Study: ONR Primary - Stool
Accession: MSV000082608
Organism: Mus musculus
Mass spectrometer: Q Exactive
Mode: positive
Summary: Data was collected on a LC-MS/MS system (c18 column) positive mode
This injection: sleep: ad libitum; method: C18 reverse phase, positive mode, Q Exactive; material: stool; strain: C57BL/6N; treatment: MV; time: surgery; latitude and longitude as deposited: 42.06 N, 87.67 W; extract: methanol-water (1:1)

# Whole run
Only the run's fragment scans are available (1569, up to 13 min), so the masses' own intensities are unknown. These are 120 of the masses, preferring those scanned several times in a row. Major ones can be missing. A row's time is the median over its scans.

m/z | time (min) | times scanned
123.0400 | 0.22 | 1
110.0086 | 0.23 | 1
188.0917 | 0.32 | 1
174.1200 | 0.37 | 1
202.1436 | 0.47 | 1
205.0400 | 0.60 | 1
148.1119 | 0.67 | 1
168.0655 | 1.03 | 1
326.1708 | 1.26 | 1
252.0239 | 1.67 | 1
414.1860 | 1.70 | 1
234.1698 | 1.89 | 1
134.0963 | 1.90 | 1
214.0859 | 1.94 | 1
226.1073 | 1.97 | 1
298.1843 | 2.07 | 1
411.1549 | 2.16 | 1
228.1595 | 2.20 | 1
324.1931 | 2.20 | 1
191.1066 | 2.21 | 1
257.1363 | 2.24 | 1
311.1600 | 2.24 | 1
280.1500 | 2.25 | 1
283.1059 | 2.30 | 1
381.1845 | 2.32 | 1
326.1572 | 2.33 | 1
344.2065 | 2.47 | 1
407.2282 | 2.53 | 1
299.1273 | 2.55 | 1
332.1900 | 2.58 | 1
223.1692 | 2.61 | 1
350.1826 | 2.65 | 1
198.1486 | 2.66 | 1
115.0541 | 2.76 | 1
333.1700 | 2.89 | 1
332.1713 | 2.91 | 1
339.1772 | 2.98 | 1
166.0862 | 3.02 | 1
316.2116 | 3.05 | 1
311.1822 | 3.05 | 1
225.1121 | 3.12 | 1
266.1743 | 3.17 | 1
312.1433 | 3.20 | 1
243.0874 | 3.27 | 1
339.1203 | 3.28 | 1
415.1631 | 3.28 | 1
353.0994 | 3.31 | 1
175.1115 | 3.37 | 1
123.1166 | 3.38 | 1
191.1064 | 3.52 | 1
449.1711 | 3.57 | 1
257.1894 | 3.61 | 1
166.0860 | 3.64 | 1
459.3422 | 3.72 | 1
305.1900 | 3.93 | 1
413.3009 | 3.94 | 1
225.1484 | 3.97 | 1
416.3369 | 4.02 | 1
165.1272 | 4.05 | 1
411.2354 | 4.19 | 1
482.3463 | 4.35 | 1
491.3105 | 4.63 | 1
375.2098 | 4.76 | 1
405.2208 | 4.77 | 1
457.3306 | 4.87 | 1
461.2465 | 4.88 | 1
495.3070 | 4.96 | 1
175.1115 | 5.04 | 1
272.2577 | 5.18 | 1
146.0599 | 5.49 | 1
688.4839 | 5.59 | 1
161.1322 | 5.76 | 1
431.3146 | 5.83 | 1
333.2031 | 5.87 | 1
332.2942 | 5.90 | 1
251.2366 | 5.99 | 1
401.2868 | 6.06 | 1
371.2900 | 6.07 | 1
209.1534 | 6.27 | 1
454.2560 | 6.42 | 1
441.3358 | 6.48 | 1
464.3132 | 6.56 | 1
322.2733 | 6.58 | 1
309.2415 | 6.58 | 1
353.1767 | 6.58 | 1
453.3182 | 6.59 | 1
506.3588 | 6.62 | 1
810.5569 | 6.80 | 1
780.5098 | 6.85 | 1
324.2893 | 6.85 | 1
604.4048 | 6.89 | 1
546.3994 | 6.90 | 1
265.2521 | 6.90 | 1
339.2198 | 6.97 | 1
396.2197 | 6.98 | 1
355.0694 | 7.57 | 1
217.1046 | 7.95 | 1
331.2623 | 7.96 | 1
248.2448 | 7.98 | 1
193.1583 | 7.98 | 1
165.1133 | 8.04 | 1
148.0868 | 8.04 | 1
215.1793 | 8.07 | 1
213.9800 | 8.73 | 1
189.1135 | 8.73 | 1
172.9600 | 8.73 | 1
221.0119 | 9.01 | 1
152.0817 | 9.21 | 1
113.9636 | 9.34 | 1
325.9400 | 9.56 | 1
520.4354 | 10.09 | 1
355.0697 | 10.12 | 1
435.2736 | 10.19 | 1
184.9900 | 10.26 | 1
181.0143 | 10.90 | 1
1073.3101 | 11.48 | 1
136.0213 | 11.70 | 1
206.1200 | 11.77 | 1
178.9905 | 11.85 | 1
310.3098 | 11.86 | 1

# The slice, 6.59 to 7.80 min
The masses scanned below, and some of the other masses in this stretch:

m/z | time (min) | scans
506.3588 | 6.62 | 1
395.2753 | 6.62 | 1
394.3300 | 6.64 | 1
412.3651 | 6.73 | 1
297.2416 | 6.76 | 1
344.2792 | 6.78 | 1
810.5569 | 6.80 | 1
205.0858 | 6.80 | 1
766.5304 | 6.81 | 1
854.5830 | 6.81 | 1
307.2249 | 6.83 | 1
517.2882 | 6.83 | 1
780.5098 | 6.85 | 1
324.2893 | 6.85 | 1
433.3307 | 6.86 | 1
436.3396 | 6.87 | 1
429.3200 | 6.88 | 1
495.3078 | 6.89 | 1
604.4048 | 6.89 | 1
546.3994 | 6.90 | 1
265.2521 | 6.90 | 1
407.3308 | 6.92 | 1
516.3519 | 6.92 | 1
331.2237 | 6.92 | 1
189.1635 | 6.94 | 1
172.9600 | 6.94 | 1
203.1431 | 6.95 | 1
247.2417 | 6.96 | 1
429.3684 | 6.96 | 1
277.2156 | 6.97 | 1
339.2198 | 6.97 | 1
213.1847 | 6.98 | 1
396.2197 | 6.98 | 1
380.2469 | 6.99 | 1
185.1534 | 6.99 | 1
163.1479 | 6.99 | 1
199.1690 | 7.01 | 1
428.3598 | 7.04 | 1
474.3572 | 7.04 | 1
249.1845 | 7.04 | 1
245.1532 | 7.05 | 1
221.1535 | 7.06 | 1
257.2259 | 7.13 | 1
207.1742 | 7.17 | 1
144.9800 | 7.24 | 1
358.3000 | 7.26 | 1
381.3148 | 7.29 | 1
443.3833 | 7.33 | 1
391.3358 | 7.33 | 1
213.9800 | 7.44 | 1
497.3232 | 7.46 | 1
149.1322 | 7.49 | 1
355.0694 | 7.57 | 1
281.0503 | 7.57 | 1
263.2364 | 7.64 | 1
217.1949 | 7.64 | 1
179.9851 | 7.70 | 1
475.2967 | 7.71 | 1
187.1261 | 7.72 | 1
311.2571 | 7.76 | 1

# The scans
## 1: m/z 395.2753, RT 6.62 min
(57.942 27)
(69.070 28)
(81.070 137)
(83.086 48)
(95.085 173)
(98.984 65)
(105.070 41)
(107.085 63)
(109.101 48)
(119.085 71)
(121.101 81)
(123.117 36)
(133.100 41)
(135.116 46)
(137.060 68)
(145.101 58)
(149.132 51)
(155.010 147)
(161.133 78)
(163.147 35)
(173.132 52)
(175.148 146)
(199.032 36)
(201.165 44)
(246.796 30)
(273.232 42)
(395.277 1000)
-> Small ions: 173.132 C13H17+, 161.133 C12H17+, 149.132 C11H17+, 145.101 C11H13+, 135.116 C10H15+, 123.117 C9H15+, 121.101 C9H13+, 119.085 C9H11+, 109.101 C8H13+, 107.085 C8H11+, 105.070 C8H9+, 95.085 C7H11+, 83.086 C6H11+, 81.070 C6H9+, 69.070 C5H9+. Formula: undetermined. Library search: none.

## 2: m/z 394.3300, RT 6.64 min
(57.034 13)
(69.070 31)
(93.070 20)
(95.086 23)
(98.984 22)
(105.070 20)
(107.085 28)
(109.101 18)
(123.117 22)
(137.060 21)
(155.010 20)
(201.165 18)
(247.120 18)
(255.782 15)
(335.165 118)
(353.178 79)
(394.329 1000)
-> Small ions: 123.117 C9H15+, 109.101 C8H13+, 107.085 C8H11+, 105.070 C8H9+, 95.086 C7H11+, 93.070 C7H9+, 69.070 C5H9+, 57.034 C3H5O+. Formula: undetermined. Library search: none.

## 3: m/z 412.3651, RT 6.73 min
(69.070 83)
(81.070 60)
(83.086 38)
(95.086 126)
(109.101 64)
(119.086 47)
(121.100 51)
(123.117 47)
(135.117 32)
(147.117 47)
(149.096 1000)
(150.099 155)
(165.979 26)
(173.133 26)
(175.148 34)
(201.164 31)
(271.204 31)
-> Best ion formula, uncertain: C29H47O+. What was isolated is the M+1 isotope of that ion. Estimated probability 0.80.

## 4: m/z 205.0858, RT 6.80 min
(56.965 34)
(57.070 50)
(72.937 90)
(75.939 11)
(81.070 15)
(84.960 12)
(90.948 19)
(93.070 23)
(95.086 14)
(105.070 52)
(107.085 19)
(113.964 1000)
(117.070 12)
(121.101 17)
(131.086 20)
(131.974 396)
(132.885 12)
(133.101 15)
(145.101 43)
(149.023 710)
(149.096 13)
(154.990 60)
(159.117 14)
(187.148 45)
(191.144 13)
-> Composition C12H13O3+; not identified further. Much of the strong signal is not assigned to this ion.

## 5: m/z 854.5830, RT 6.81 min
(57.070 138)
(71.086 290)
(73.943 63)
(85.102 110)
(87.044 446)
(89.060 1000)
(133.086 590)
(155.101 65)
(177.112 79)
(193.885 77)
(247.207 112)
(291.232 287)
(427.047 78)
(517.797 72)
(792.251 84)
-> Tentatively CCCCCCCCCc1ccc(OCCOCCOCCOCCOCCOCCOCCOCCOCCOCCOCCOCCOCCOCCO)cc1 or a related isomer (C43H80O15, [M+NH4]+). Estimated probability 0.52.
Ranked candidates for C43H80O15 [M+NH4]+: CCCCCCCCCc1ccc(OCCOCCOCCOCCOCCOCCOCCOCCOCCOCCOCCOCCOCCOCCO)cc1 33%; CCC(C)CCC(CC)c1ccc(OCCOCCOCCOCCOCCOCCOCCOCCOCCOCCOCCOCCOCCOCCO)cc1 6%; CCCCCCC(C)(C)c1ccc(OCCOCCOCCOCCOCCOCCOCCOCCOCCOCCOCCOCCOCCOCCO)cc1 4%; none of these 57%
Peak formulas, by exact mass: 57.070 C4H9+; 71.086 C5H11+; 85.102 C6H13+; 87.044 C4H7O2+; 89.060 C4H9O2+; 133.086 C6H13O3+; 177.112 C8H17O4+; 291.232 C19H31O2+

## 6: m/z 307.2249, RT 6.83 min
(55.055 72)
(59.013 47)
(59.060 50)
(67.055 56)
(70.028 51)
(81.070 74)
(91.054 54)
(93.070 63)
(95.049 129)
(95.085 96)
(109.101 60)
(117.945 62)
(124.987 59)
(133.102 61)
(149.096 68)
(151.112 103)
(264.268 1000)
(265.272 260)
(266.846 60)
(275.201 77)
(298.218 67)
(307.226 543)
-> Best ion formula, uncertain: C19H31O3+. This scan alone may not settle the call. Much of the strong signal is not assigned to this ion.

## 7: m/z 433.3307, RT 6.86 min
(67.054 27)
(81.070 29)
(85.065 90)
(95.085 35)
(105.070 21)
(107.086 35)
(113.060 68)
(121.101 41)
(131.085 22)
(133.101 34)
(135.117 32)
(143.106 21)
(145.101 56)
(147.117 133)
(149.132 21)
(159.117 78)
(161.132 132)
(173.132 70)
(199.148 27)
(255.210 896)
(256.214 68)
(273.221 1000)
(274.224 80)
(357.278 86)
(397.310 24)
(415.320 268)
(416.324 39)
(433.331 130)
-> Tentatively Barbourgenin, CC1C2C(CC3C4CCC5CC(O)CCC5(C)C4CCC32C)OC12CCC(CO)CO2 or a related isomer (C27H44O4, [M+H]+). Estimated probability 0.50.
Peak formulas, by exact mass: 85.065 C5H9O+; 113.060 C6H9O2+; 121.101 C9H13+; 145.101 C11H13+; 147.117 C11H15+; 159.117 C12H15+; 161.132 C12H17+; 173.132 C13H17+; 255.210 C19H27+; 273.221 C19H29O+; 357.278 C24H37O2+ (C3H8O2 lost); 415.320 C27H43O3+ (H2O lost); 433.331 C27H45O4+ (precursor)

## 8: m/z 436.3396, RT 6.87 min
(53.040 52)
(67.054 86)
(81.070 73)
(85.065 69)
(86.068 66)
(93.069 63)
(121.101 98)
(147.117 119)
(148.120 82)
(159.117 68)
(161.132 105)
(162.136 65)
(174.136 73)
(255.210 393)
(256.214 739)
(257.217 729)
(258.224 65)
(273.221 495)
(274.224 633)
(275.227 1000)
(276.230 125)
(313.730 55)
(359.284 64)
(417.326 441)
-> Small ions: 161.132 C12H17+, 159.117 C12H15+, 147.117 C11H15+, 121.101 C9H13+, 93.069 C7H9+, 85.065 C5H9O+, 81.070 C6H9+, 67.054 C5H7+. Formula: undetermined. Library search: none.

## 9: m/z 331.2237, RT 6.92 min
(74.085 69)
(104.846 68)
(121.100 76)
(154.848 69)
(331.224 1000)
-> Best ion formula, uncertain: C19H32NaO3+. This ion alone may not settle the call.

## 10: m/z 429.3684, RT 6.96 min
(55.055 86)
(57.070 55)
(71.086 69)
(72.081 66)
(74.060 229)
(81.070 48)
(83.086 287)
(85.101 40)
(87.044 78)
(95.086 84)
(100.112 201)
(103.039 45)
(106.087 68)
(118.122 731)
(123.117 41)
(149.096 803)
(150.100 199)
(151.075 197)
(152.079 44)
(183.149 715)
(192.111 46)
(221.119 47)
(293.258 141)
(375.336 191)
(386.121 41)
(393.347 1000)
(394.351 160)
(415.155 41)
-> Neutral losses: 2 H2O to 393.347, 3 H2O to 375.336. Candidate ion formulas, none certain: C24H49N2O4+ 0.69. Top candidate: [M+H]+ of C24H48N2O4. If C24H49N2O4+: peaks explained: 393.347 C24H45N2O2+, 375.336 C24H43N2O+, 183.149 C10H19N2O+, 151.075 C9H11O2+, 149.096 C10H13O+, 123.117 C9H15+, 118.122 C6H16NO+, 106.087 C4H12NO2+, 103.039 C4H7O3+, 100.112 C6H14N+, 95.086 C7H11+, 87.044 C4H7O2+, 83.086 C6H11+, 81.070 C6H9+, 74.060 C3H8NO+, 72.081 C4H10N+, 71.086 C5H11+, 57.070 C4H9+, 55.055 C4H7+. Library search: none.

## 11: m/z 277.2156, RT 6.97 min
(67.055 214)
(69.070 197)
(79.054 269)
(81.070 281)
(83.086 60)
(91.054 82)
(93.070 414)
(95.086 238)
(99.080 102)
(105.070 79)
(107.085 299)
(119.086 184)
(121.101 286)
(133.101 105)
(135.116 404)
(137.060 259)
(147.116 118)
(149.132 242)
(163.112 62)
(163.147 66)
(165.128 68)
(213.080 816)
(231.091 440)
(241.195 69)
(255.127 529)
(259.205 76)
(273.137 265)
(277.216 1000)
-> Composition C18H29O2+; not identified further. Estimated probability 1.00.
Peak formulas, by exact mass: 67.055 C5H7+; 69.070 C5H9+; 79.054 C6H7+; 81.070 C6H9+; 83.086 C6H11+; 91.054 C7H7+; 93.070 C7H9+; 95.086 C7H11+; 99.080 C6H11O+; 105.070 C8H9+; 107.085 C8H11+; 119.086 C9H11+; 121.101 C9H13+; 133.101 C10H13+; 135.116 C10H15+; 137.060 C8H9O2+; 147.116 C11H15+; 149.132 C11H17+; 163.112 C11H15O+; 163.147 C12H19+; 165.128 C11H17O+; 241.195 C18H25+ (2 H2O lost); 259.205 C18H27O+ (H2O lost); 277.216 C18H29O2+ (precursor)

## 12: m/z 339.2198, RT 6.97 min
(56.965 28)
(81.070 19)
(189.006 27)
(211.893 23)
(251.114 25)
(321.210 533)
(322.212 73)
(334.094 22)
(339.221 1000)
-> Neutral losses: H2O to 321.210. Candidate ion formulas, none certain: C16H35O5S+ 0.08. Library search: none.

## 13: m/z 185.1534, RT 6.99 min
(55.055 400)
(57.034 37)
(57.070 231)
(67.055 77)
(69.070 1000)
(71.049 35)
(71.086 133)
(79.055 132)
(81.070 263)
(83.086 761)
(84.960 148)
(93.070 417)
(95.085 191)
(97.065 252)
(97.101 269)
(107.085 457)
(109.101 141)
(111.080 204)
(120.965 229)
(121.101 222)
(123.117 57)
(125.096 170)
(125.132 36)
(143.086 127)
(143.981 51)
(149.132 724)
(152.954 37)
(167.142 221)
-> Likely delta-Undecalactone, CCCCCCC1CCCC(=O)O1 or a close isomer (C11H20O2, [M+H]+). Estimated probability 0.79.
Ranked candidates: delta-Undecalactone, CCCCCCC1CCCC(=O)O1 as [M+H]+ 31%; 11-hydroxyundecanoic acid, O=C(O)CCCCCCCCCCO as [M+H-H2O]+ 6%; CCCCCCC1(C)CCC(=O)O1 as [M+H]+ 4%; none of these 59%
Peak formulas, by exact mass: 55.055 C4H7+; 57.070 C4H9+; 67.055 C5H7+; 69.070 C5H9+; 71.086 C5H11+; 79.055 C6H7+; 81.070 C6H9+; 83.086 C6H11+; 93.070 C7H9+; 95.085 C7H11+ (C4H10O2 lost); 97.065 C6H9O+ (C5H12O lost); 97.101 C7H13+ (C4H8O2 lost); 107.085 C8H11+; 109.101 C8H13+ (C3H8O2 lost); 111.080 C7H11O+ (C4H10O lost); 121.101 C9H13+; 123.117 C9H15+ (C2H6O2 lost); 125.096 C8H13O+ (C3H8O lost); 149.132 C11H17+ (2 H2O lost); 167.142 C11H19O+ (H2O lost)

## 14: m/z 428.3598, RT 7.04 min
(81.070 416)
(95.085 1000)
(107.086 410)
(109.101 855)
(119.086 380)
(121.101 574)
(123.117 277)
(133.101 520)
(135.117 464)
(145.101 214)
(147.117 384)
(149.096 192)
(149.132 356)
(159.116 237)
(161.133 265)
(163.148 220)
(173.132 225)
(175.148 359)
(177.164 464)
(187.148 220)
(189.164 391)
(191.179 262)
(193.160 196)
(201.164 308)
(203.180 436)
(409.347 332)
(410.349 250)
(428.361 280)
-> Composition C29H47O2+; not identified further. What was isolated is the M+1 isotope of that ion. Estimated probability 0.97.

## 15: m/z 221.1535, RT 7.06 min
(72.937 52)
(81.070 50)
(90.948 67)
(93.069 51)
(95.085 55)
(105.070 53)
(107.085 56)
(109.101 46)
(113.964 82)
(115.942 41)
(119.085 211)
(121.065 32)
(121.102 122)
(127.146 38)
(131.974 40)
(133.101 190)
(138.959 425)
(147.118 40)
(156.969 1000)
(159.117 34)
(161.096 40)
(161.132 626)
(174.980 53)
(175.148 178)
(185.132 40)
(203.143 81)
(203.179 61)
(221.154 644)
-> Ion C14H21O2+, likely [M+H]+ of C14H20O2; structure open.

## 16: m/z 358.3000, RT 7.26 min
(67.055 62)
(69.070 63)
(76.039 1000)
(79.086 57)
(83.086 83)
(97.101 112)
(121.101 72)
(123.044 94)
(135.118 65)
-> Small ions: 123.044 C7H7O2+, 121.101 C9H13+, 97.101 C7H13+, 83.086 C6H11+, 76.039 C2H6NO2+, 69.070 C5H9+, 67.055 C5H7+. Formula: undetermined. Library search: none.

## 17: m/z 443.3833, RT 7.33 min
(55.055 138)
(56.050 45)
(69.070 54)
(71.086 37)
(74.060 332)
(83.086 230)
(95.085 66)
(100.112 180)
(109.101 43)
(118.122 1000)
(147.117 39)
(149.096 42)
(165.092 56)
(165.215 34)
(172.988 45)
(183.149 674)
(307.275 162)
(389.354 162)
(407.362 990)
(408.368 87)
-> Neutral losses: 2 H2O to 407.362. Candidate ion formulas, none certain: C25H51N2O4+ 0.71. Top candidate: [M+H]+ of C25H50N2O4. If C25H51N2O4+: assigned ions: 407.362 C25H47N2O2+, 389.354 C25H45N2O+, 183.149 C10H19N2O+, 149.096 C10H13O+, 118.122 C6H16NO+, 109.101 C8H13+, 100.112 C6H14N+, 95.085 C7H11+, 83.086 C6H11+, 74.060 C3H8NO+, 69.070 C5H9+, 56.050 C3H6N+, 55.055 C4H7+. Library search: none.

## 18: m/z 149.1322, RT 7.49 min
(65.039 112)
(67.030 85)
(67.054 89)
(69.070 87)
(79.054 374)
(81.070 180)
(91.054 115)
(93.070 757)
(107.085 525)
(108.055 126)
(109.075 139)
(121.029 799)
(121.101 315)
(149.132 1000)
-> Composition C11H17+; not identified further. Estimated probability 1.00.
Peak formulas, by exact mass: 65.039 C5H5+ (C6H12 lost); 67.054 C5H7+ (C6H10 lost); 69.070 C5H9+ (C6H8 lost); 79.054 C6H7+ (C5H10 lost); 81.070 C6H9+ (C5H8 lost); 91.054 C7H7+ (C4H10 lost); 93.070 C7H9+ (C4H8 lost); 107.085 C8H11+ (C3H6 lost); 121.101 C9H13+ (C2H4 lost); 149.132 C11H17+ (precursor)

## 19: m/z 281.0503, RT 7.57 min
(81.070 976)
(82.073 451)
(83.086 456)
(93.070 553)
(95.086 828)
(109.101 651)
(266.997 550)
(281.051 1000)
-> Reads as siloxane background ion. This scan alone may not settle the call. Estimated probability 0.93.

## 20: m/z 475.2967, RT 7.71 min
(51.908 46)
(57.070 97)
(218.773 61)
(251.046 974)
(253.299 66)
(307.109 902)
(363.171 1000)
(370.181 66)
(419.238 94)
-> Tentatively bis(2,4-ditert-butylphenyl) hydrogen phosphate, CC(C)(C)c1ccc(OP(=O)(O)Oc2ccc(C(C)(C)C)cc2C(C)(C)C)c(C(C)(C)C)c1 (C28H43O4P, [M+H]+). Estimated probability 0.58. Class: Organic phosphoric acids and derivatives.
Ranked candidates for C28H43O4P [M+H]+: bis(2,4-ditert-butylphenyl) hydrogen phosphate, CC(C)(C)c1ccc(OP(=O)(O)Oc2ccc(C(C)(C)C)cc2C(C)(C)C)c(C(C)(C)C)c1 58%; none of these 42%
Peak formulas, by exact mass: 57.070 C4H9+; 251.046 C12H12O4P+; 307.109 C16H20O4P+; 363.171 C20H28O4P+

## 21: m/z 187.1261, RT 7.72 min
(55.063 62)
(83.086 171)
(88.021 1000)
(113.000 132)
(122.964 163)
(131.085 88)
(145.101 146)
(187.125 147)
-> Best ion formula, uncertain: C9H19N2S+. This spectrum alone may not be enough to confirm it. Estimated probability 0.68.
Peak formulas, by exact mass: 83.086 C6H11+; 88.021 C3H6NS+ (C6H13N lost); 187.125 C9H19N2S+ (precursor)

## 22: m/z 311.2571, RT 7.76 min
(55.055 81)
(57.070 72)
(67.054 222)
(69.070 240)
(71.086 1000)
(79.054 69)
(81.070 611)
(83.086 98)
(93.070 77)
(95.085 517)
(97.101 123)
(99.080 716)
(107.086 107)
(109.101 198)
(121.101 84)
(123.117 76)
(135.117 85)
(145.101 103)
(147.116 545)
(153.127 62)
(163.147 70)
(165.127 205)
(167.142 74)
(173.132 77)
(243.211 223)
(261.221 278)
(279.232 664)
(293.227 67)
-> A weak lead: FA 18:2;O methyl ester, C19H34O3, [M+H]+. Estimated probability 0.65.
Peak formulas, by exact mass: 55.055 C4H7+; 57.070 C4H9+; 67.054 C5H7+; 69.070 C5H9+; 71.086 C5H11+; 79.054 C6H7+; 81.070 C6H9+; 83.086 C6H11+; 93.070 C7H9+; 95.085 C7H11+; 97.101 C7H13+; 99.080 C6H11O+; 107.086 C8H11+; 109.101 C8H13+; 121.101 C9H13+; 123.117 C9H15+; 135.117 C10H15+; 145.101 C11H13+; 147.116 C11H15+; 153.127 C10H17O+; 163.147 C12H19+; 165.127 C11H17O+; 167.142 C11H19O+; 243.211 C18H27+; 261.221 C18H29O+; 279.232 C18H31O2+ (CH4O lost)

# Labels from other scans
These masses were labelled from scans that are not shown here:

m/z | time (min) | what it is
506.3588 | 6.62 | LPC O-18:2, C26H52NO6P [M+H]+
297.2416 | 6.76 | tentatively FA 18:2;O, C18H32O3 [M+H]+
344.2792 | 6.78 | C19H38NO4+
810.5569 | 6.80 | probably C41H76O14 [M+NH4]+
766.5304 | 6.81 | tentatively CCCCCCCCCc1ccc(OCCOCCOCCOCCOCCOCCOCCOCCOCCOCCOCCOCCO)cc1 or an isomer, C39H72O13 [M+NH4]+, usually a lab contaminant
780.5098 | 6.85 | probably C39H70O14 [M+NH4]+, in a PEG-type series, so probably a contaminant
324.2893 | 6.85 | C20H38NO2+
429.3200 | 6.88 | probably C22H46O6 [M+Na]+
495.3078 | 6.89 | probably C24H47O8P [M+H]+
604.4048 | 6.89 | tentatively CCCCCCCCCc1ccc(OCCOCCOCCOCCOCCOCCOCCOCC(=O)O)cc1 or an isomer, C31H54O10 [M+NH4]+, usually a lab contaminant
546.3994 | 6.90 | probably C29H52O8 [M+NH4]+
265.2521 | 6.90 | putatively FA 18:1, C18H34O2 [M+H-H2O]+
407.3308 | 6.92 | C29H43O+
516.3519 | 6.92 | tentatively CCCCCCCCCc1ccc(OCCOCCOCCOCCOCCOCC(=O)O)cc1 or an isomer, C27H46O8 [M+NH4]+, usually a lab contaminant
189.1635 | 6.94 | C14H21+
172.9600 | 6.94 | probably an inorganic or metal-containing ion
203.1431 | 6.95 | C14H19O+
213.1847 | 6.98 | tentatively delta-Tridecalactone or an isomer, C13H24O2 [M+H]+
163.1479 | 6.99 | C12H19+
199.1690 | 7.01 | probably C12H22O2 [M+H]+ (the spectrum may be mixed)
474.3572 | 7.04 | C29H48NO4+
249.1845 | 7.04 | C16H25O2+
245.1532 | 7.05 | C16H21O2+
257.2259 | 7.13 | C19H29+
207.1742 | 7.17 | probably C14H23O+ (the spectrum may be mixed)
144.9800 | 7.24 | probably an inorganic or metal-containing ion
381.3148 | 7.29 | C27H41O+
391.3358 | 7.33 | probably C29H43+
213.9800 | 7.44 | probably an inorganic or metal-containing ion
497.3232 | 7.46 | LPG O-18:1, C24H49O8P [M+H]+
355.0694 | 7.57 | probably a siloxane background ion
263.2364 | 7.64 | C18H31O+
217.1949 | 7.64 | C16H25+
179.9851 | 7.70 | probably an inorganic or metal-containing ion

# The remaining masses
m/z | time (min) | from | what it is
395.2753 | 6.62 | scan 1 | unknown
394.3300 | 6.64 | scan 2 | unknown
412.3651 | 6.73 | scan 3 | perhaps an isotope peak of C29H47O+
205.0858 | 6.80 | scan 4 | probably C12H13O3+ (the spectrum may be mixed)
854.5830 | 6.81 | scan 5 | tentatively CCCCCCCCCc1ccc(OCCOCCOCCOCCOCCOCCOCCOCCOCCOCCOCCOCCOCCOCCO)cc1 or an isomer, C43H80O15 [M+NH4]+, usually a lab contaminant
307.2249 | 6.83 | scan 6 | tentatively C19H31O3+ (the spectrum may be mixed)
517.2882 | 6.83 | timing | probably [M+Na]+ of the molecule that gives 495.3078 (C24H47O8P)
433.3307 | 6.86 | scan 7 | tentatively Barbourgenin or an isomer, C27H44O4 [M+H]+
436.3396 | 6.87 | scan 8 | unknown
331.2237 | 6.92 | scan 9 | tentatively C19H32NaO3+
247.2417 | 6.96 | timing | probably [M+H-2H2O]+ of the molecule that gives 265.2521 (putatively FA 18:1)
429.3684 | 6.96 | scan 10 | unknown
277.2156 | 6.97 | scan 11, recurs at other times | C18H29O2+ (perhaps background, or a peak's tail)
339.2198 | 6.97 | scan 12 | unknown
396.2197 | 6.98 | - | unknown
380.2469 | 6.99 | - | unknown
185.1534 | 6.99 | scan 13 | likely delta-Undecalactone or an isomer, C11H20O2 [M+H]+
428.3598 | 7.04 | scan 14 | perhaps an isotope peak of C29H47O2+
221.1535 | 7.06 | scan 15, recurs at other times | probably C14H20O2 [M+H]+ (perhaps background, or a peak's tail)
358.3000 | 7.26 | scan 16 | unknown
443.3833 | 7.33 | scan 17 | unknown
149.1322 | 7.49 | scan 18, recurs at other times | C11H17+ (perhaps background, or a peak's tail)
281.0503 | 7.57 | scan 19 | probably a siloxane background ion
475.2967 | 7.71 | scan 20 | tentatively bis(2,4-ditert-butylphenyl) hydrogen phosphate, C28H43O4P [M+H]+, usually a lab contaminant
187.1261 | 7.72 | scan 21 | tentatively C9H19N2S+
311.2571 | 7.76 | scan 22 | tentatively FA 18:2;O methyl ester, C19H34O3 [M+H]+

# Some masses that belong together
- At 6.89 min, 2 masses probably come from one molecule, C24H47O8P: 495.3078 [M+H]+ and 517.2882 [M+Na]+.
- At 6.90 min, 2 masses probably come from one molecule, putatively FA 18:1 (C18H34O2): 265.2521 [M+H-H2O]+ and 247.2417 [M+H-2H2O]+.